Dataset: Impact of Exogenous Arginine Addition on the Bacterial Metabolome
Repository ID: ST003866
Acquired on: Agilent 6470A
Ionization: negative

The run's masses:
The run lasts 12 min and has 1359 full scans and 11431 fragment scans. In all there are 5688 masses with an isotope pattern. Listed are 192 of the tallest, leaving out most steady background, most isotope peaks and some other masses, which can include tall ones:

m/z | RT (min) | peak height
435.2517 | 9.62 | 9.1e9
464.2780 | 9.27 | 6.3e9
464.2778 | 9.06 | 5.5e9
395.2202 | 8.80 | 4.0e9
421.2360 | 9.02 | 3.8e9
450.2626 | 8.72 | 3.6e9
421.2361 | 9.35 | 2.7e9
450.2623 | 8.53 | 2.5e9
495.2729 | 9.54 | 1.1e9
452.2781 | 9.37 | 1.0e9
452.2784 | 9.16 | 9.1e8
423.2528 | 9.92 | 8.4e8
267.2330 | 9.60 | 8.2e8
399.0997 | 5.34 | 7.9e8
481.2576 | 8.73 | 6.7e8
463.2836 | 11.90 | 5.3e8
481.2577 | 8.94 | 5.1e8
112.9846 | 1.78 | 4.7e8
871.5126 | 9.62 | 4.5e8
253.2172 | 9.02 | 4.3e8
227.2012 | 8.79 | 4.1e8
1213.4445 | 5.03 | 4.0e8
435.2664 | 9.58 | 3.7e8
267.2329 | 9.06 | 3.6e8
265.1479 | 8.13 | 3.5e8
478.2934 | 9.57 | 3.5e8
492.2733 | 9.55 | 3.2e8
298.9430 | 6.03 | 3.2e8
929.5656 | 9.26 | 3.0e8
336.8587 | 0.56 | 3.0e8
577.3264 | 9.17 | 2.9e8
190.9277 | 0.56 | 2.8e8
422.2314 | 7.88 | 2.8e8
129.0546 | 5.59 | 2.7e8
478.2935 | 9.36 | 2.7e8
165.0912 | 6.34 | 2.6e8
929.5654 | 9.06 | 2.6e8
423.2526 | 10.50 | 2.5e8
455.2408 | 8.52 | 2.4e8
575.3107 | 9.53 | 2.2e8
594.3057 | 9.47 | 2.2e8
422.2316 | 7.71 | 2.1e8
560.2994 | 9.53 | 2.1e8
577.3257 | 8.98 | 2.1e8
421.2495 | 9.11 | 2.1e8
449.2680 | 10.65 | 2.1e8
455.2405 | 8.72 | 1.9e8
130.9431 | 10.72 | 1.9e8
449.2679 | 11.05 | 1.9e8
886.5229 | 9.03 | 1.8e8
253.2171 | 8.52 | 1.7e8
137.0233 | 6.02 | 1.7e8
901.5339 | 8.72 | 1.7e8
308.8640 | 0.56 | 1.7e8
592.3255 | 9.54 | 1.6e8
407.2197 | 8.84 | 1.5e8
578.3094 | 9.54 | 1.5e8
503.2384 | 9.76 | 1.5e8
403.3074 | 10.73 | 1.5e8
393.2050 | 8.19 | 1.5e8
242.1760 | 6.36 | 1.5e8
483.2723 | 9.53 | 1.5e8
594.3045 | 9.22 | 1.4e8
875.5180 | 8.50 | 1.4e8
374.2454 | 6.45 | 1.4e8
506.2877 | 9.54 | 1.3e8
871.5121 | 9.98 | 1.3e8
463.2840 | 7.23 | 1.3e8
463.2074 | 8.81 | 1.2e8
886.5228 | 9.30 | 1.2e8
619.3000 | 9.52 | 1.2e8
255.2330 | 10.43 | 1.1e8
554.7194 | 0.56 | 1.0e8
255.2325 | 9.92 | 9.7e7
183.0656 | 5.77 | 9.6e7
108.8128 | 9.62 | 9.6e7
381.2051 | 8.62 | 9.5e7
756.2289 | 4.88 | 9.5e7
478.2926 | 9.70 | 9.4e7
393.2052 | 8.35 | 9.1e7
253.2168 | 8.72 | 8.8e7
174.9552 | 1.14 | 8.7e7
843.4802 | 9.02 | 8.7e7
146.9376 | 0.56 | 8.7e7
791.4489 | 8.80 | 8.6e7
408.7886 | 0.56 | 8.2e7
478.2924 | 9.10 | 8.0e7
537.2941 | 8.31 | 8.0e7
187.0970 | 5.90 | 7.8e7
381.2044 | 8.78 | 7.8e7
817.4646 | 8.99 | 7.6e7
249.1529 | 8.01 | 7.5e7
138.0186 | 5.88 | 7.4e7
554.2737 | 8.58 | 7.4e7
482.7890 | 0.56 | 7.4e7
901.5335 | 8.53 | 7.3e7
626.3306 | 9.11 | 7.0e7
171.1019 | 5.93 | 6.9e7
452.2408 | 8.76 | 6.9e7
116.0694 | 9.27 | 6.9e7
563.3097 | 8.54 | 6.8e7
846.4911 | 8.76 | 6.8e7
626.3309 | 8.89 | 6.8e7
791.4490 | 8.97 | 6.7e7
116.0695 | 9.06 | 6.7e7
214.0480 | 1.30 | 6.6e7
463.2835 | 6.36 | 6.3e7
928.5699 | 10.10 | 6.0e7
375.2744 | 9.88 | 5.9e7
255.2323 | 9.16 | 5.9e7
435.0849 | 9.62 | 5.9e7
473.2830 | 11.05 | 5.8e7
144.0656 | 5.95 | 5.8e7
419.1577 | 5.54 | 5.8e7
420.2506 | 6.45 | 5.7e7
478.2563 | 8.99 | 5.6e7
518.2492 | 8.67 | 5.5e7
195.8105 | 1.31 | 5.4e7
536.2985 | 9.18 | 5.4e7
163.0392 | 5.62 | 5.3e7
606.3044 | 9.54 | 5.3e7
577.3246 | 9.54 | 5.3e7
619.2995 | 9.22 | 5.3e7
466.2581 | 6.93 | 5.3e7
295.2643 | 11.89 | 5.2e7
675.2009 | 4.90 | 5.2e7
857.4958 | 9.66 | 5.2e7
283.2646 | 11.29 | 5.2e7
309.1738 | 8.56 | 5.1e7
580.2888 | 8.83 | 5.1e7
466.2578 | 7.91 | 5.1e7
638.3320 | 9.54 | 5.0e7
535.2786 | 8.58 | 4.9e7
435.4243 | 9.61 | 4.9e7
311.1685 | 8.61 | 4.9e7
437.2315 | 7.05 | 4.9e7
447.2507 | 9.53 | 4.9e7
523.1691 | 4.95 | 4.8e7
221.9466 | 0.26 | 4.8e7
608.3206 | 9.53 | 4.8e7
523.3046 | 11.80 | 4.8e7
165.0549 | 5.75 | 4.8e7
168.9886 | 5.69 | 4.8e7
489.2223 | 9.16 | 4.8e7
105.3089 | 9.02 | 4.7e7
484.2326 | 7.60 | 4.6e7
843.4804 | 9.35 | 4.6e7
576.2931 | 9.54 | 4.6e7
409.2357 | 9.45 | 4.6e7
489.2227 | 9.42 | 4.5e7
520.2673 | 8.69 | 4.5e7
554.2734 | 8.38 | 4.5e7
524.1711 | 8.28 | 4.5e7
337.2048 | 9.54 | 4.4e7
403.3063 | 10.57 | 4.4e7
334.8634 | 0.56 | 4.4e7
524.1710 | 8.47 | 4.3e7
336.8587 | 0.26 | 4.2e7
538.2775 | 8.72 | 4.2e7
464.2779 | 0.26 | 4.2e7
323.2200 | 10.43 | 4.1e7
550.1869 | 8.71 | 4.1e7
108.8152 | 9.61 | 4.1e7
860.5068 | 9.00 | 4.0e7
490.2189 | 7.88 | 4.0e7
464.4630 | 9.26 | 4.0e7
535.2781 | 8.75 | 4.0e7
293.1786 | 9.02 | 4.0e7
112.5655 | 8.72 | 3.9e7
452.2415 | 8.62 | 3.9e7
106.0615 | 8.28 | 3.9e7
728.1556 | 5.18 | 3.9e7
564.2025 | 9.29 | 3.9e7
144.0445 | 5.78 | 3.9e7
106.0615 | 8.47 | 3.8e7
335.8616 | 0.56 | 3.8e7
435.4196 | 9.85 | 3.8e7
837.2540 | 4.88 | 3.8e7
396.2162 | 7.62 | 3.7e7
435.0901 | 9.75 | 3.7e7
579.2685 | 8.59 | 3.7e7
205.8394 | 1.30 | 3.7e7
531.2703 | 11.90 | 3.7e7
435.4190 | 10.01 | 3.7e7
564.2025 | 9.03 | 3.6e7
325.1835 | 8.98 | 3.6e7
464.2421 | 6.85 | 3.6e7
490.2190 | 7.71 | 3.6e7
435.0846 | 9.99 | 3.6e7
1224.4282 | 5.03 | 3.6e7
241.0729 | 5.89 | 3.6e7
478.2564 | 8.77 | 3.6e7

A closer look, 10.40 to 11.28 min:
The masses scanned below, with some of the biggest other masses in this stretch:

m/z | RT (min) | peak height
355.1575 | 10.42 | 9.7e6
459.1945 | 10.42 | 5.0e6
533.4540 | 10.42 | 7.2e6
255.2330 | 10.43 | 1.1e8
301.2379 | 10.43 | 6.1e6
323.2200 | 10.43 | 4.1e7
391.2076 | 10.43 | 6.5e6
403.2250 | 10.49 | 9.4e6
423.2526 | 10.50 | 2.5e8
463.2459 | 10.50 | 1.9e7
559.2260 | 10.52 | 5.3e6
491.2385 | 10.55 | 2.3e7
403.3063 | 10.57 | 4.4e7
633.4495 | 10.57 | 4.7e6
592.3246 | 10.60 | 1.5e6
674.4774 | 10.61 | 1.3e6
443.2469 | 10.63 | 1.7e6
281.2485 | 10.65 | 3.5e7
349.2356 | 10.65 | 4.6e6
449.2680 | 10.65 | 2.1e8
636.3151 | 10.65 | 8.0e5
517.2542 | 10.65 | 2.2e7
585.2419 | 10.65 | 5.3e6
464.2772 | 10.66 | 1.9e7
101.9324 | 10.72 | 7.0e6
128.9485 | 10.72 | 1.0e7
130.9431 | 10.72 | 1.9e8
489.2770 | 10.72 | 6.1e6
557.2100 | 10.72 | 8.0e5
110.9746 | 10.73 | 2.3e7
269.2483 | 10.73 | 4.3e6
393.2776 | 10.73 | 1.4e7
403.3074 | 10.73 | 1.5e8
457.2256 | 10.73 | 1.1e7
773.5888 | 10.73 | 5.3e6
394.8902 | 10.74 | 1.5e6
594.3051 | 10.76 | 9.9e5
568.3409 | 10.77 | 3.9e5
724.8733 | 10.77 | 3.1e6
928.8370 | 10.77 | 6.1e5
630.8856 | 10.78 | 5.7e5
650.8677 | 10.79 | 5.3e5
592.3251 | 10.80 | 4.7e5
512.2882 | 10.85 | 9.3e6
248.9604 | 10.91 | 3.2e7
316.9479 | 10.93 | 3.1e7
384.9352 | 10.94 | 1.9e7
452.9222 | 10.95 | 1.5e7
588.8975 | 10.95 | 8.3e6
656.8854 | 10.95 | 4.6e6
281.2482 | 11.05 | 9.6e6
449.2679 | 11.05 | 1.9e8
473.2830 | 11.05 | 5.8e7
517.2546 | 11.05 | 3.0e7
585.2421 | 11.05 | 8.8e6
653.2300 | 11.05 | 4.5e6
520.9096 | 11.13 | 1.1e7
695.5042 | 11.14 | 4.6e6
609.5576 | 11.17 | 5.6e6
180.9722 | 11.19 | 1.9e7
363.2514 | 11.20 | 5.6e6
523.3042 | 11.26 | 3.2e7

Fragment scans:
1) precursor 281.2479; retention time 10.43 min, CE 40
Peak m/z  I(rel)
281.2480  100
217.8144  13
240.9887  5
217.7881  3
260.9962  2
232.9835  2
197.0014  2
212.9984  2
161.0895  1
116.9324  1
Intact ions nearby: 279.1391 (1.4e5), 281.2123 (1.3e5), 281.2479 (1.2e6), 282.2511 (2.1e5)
Composition C18H33O2-; not identified further.

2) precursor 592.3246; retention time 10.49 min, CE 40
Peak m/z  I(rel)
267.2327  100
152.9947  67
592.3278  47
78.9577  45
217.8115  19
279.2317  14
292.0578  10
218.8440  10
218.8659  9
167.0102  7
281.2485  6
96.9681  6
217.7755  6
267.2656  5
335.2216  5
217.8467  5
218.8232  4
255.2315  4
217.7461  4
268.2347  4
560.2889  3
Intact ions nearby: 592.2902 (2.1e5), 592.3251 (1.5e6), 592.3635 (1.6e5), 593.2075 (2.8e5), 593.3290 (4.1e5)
C28H51NO10P-; most likely C28H52NO10P as [M-H]-. No structure assigned. Class: Glycerophospholipids.
Peaks: 592.3278 = C28H51NO10P- precursor; 335.2216 = C20H31O4-; 281.2485 = C18H33O2-; 279.2317 = C18H31O2-; 267.2327 = C17H31O2-; 255.2315 = C16H31O2-; 167.0102 = C4H8O5P-; 152.9947 = C3H6O5P-; 96.9681 = H2O4P-; 78.9577 = O3P-
Structure candidates for C28H52NO10P [M-H]-, most likely first: CCCCCCCC=CCCCCCCCC(=O)OCC(O)COP(=O)(O)OCC(NC(=O)CCCC)C(=O)O, p=0.28; CCCCCCCC=CCCCCCCCC(=O)NC(COP(=O)(O)OCC(O)COC(=O)CCCC)C(=O)O, p=0.07; CCCCCCCCC=CCCCCCCCC(=O)OCC(O)COP(=O)(O)OCC(NC(=O)CCC)C(=O)O, p=0.05; CCCCCCC=CCCCCCCCC(=O)OCC(O)COP(=O)(O)OCC(NC(=O)CCCCC)C(=O)O, p=0.03; something else, p=0.57

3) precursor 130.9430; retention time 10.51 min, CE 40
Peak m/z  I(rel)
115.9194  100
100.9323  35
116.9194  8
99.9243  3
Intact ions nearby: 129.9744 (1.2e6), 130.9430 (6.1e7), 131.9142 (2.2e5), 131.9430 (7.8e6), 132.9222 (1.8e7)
Likely inorganic or metal-containing ion.

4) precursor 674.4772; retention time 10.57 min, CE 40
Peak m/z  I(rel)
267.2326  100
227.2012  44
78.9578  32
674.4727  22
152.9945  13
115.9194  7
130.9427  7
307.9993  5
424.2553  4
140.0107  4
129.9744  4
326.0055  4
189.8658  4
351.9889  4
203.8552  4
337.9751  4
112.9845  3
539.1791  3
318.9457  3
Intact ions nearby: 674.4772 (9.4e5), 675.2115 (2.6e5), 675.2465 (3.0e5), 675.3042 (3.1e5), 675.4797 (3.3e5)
[M-H]- of PE 14:0_17:1, C36H70NO8P (rule-based lipid annotation). Chain lengths come from the fragments; sn-positions and double-bond positions are open.
Peaks: 674.4727 = C36H69NO8P- precursor; 267.2326 = C17H31O2-; 227.2012 = C14H27O2-; 152.9945 = C3H6O5P-; 140.0107 = C2H7NO4P-; 78.9578 = O3P-

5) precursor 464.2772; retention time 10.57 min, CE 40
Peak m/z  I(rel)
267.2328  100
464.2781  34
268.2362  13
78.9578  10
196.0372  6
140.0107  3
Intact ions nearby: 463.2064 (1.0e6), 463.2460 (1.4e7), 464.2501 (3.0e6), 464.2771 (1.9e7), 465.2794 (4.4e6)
Fragments are those of a lysophosphatidylethanolamine. Mass fits LPE 17:1, C22H44NO7P, as [M-H]-. Double-bond position and branching are not determined.
Peaks: 464.2781 = C22H43NO7P- precursor; 267.2328 = C17H31O2-; 196.0372 = C5H11NO5P-; 78.9578 = O3P-

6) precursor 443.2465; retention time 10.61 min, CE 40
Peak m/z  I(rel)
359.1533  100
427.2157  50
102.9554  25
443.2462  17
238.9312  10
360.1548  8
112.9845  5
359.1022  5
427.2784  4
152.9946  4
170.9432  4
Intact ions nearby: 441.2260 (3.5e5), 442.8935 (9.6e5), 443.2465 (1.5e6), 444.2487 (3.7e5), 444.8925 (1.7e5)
Formula candidates: C23H39O6S-, score 0.18. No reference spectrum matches.

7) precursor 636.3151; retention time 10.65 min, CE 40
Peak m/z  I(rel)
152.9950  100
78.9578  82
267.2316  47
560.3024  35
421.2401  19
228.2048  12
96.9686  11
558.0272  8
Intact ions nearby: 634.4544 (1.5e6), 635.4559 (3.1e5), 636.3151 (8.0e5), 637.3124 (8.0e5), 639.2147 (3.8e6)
No formula scored well. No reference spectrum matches.

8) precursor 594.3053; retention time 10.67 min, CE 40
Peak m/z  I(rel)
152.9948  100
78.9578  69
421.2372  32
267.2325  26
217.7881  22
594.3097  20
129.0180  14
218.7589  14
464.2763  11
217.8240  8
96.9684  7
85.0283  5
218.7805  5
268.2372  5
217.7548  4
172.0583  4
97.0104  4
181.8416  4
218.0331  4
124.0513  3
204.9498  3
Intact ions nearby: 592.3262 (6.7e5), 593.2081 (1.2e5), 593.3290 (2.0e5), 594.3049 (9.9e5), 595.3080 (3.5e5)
Composition C27H49NO11P-; not identified further. Class: Glycerophospholipids.
Peaks: 464.2763 = C22H43NO7P-; 267.2325 = C17H31O2-; 152.9948 = C3H6O5P-; 129.0180 = C5H5O4-; 96.9684 = H2O4P-; 85.0283 = C4H5O2-; 78.9578 = O3P-

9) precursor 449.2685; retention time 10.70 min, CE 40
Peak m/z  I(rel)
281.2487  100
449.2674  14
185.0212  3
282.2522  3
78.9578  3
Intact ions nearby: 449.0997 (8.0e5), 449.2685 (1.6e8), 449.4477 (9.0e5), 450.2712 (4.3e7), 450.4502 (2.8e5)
Tentative composition C22H42O7P-. A better scan would help confirm this.

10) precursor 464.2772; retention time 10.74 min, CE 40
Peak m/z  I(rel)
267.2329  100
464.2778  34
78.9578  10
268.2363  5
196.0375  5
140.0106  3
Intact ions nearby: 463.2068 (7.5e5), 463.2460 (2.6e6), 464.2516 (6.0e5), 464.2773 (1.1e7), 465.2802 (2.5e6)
[M-H]- of LPE 17:1, C22H44NO7P (rule-based lipid annotation).
Peaks: 464.2778 = C22H43NO7P- precursor; 267.2329 = C17H31O2-; 196.0375 = C5H11NO5P-; 78.9578 = O3P-

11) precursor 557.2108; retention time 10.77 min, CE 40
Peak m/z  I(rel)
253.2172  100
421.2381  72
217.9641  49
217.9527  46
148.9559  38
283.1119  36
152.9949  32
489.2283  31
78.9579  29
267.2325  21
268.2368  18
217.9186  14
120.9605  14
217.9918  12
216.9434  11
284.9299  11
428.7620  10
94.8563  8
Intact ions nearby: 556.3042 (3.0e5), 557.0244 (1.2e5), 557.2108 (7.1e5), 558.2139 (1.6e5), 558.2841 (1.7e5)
Formula candidates: C24H39N4O5P2S-, score 0.32. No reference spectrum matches.

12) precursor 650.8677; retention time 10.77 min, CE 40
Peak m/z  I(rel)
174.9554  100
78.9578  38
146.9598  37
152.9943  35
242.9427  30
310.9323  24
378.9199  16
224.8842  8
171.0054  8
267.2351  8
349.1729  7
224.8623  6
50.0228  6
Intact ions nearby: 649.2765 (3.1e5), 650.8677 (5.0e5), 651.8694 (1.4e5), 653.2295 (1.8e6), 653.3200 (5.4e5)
Likely inorganic or metal-containing ion.

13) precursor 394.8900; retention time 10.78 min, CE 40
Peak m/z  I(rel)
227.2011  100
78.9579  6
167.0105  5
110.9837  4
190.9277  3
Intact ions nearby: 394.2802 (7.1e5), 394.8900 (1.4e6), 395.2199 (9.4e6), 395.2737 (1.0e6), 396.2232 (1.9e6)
Likely inorganic or metal-containing ion. A better scan would help confirm this. The spectrum may be mixed.

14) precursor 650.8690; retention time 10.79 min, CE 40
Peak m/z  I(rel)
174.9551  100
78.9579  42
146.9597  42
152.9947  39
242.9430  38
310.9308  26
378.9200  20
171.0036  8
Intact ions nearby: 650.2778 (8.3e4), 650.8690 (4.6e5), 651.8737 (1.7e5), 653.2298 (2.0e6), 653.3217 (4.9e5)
Likely inorganic or metal-containing ion.

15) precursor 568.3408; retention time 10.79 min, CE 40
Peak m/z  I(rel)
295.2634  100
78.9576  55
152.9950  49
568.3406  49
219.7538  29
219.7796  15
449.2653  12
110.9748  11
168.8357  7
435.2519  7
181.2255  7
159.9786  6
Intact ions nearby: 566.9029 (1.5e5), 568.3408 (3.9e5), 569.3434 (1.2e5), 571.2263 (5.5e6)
Tentative composition C30H51NO7P-.
Peaks: 568.3406 = C30H51NO7P- precursor; 435.2519 = C28H35O4-; 295.2634 = C19H35O2-; 159.9786 = C4H3NO4P-; 152.9950 = C3H6O5P-; 78.9576 = O3P-

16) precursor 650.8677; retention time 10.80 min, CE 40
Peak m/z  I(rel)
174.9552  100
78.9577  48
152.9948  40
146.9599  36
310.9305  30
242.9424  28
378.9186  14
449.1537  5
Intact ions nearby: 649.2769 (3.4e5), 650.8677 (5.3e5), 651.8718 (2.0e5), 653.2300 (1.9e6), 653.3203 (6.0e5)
Likely inorganic or metal-containing ion.

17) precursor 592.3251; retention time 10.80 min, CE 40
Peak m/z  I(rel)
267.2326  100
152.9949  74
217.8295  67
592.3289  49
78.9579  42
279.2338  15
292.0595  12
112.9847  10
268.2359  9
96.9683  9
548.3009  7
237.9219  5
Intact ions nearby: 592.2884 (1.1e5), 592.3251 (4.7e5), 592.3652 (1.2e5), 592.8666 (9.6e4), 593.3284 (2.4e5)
C28H51NO10P-; most likely C28H52NO10P as [M-H]-. No structure assigned. Class: Glycerophospholipids.
Peaks: 267.2326 = C17H31O2-; 152.9949 = C3H6O5P-; 96.9683 = H2O4P-; 78.9579 = O3P-
Structure candidates for C28H52NO10P [M-H]-, most likely first: CCCCCCCC=CCCCCCCCC(=O)OCC(O)COP(=O)(O)OCC(NC(=O)CCCC)C(=O)O, p=0.28; CCCCCCCC=CCCCCCCCC(=O)NC(COP(=O)(O)OCC(O)COC(=O)CCCC)C(=O)O, p=0.07; CCCCCCCCC=CCCCCCCCC(=O)OCC(O)COP(=O)(O)OCC(NC(=O)CCC)C(=O)O, p=0.05; CCCCCCC=CCCCCCCCC(=O)OCC(O)COP(=O)(O)OCC(NC(=O)CCCCC)C(=O)O, p=0.03; something else, p=0.57

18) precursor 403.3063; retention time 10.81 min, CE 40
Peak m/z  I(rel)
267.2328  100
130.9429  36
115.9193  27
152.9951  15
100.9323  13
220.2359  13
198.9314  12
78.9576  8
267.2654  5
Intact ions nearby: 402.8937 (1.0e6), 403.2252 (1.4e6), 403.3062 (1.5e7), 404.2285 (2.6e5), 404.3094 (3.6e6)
A weak lead: MG 18:0, C21H42O4, [M+HCOO]-.

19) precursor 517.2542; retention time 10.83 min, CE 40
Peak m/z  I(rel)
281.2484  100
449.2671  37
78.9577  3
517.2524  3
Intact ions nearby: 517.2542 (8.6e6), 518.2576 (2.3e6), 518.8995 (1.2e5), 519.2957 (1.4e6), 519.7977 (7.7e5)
C23H43NaO9P-; most likely C22H43O7P as [M-H+HCOONa]-. No structure assigned. Another ion of the same compound would help confirm this.
Peaks: 517.2524 = C23H43NaO9P- precursor; 449.2671 = C22H42O7P-; 281.2484 = C18H33O2-

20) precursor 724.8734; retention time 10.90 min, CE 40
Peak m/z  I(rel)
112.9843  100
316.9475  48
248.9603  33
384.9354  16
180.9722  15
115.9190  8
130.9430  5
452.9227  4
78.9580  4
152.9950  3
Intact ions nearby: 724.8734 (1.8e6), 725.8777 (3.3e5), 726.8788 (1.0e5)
Likely salt cluster ion: C11H7O18F6Na8-.

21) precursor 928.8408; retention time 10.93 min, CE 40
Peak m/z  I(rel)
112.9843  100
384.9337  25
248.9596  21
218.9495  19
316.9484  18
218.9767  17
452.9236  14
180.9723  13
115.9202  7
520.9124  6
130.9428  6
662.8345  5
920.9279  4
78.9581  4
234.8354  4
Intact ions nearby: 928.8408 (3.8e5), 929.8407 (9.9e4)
Likely salt cluster ion: C14H10O24F6Na11-.

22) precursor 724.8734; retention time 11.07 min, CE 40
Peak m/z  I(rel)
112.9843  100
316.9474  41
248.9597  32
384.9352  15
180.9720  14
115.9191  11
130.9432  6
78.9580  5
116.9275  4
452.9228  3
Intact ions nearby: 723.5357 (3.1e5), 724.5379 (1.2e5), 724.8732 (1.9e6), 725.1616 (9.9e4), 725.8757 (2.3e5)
Likely salt cluster ion: C11H7O18F6Na8-.

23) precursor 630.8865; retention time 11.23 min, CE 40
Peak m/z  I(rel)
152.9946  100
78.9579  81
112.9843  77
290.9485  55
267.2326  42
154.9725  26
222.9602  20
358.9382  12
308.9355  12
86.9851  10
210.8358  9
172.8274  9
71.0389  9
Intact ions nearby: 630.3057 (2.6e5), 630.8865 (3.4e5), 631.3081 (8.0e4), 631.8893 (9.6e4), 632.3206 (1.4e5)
Likely inorganic or metal-containing ion. The spectrum may be mixed.

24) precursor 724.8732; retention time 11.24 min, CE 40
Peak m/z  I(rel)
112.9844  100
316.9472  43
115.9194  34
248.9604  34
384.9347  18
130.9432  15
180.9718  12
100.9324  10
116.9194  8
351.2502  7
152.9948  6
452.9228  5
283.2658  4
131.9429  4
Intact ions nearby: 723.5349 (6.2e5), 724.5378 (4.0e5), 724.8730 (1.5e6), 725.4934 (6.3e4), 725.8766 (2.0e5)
Likely salt cluster ion: C11H7O18F6Na8-.

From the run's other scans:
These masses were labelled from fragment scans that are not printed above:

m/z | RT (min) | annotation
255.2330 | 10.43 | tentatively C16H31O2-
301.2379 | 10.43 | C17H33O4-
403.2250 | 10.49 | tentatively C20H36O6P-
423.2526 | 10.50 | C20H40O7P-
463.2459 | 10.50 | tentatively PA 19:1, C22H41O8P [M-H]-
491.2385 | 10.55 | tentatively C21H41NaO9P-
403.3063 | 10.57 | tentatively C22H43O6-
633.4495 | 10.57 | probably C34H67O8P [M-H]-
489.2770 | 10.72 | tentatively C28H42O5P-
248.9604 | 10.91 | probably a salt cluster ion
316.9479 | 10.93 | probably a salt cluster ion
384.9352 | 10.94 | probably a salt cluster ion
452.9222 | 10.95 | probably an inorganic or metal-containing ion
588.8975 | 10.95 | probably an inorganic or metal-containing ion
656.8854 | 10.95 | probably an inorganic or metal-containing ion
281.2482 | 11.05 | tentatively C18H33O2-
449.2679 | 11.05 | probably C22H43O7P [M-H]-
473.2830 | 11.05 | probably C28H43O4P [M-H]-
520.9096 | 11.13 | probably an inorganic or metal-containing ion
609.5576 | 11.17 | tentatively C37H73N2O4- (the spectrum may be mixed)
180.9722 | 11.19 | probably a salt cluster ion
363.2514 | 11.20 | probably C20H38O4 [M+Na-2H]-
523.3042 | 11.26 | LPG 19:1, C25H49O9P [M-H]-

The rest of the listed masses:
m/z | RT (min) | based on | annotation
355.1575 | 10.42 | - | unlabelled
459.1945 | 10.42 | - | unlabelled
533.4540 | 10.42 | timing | probably [2M+Na-2H]- of the molecule that gives 255.2330 (tentatively C16H32O2)
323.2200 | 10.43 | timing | probably [M-H+HCOONa]- of the molecule that gives 255.2330 (tentatively C16H32O2)
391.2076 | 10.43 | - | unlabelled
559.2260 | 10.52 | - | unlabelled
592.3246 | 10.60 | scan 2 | probably C28H52NO10P [M-H]-
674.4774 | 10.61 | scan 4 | PE 14:0_17:1, C36H70NO8P [M-H]-
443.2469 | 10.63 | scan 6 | unlabelled
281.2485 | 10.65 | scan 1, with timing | C18H33O2-, probably an in-source fragment of the molecule that gives 517.2542 (C22H43O7P)
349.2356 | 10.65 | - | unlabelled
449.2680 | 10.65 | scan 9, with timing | probably [M-H]- of the molecule that gives 517.2542 (C22H43O7P)
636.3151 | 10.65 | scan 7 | unlabelled
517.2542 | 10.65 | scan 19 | probably C22H43O7P [M-H+HCOONa]-
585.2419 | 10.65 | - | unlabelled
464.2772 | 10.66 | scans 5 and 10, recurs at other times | LPE 17:1, C22H44NO7P [M-H]- (perhaps background, or a peak's tail)
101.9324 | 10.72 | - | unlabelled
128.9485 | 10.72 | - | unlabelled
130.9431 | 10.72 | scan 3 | probably an inorganic or metal-containing ion
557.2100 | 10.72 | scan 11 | unlabelled
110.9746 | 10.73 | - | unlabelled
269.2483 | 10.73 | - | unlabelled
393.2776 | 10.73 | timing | probably [M+Cl]- of the molecule that gives 403.3074 (tentatively MG 18:0)
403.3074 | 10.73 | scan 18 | tentatively MG 18:0, C21H42O4 [M+HCOO]-
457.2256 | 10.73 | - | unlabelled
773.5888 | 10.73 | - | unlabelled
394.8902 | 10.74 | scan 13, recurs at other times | probably an inorganic or metal-containing ion (perhaps background, or a peak's tail)
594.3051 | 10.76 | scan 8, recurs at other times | C27H49NO11P- (perhaps background, or a peak's tail)
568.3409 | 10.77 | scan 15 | tentatively C30H51NO7P-
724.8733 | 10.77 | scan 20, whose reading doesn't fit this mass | unlabelled
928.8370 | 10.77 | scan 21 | probably a salt cluster ion
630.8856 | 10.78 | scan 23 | probably an inorganic or metal-containing ion
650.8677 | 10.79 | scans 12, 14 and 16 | probably an inorganic or metal-containing ion
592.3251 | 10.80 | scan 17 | probably C28H52NO10P [M-H]-
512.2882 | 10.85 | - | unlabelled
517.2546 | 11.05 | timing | probably [M-H+HCOONa]- of the molecule that gives 449.2679 (C22H43O7P)
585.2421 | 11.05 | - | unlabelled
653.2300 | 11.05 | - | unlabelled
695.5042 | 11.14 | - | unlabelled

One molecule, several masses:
- At 10.43 min, 3 masses probably come from one molecule, C16H32O2: 255.2330 [M-H]-, 323.2200 [M-H+HCOONa]- and 533.4540 [2M+Na-2H]-.
- At 10.65 min, 3 masses probably come from one molecule, C22H43O7P: 517.2542 [M-H+HCOONa]-, 449.2680 [M-H]- and 281.2485 fragment.
- At 10.73 min, 2 masses probably come from one molecule, tentatively MG 18:0 (C21H42O4): 403.3074 [M+HCOO]- and 393.2776 [M+Cl]-.
- At 11.05 min, 2 masses probably come from one molecule, C22H43O7P: 449.2679 [M-H]- and 517.2546 [M-H+HCOONa]-.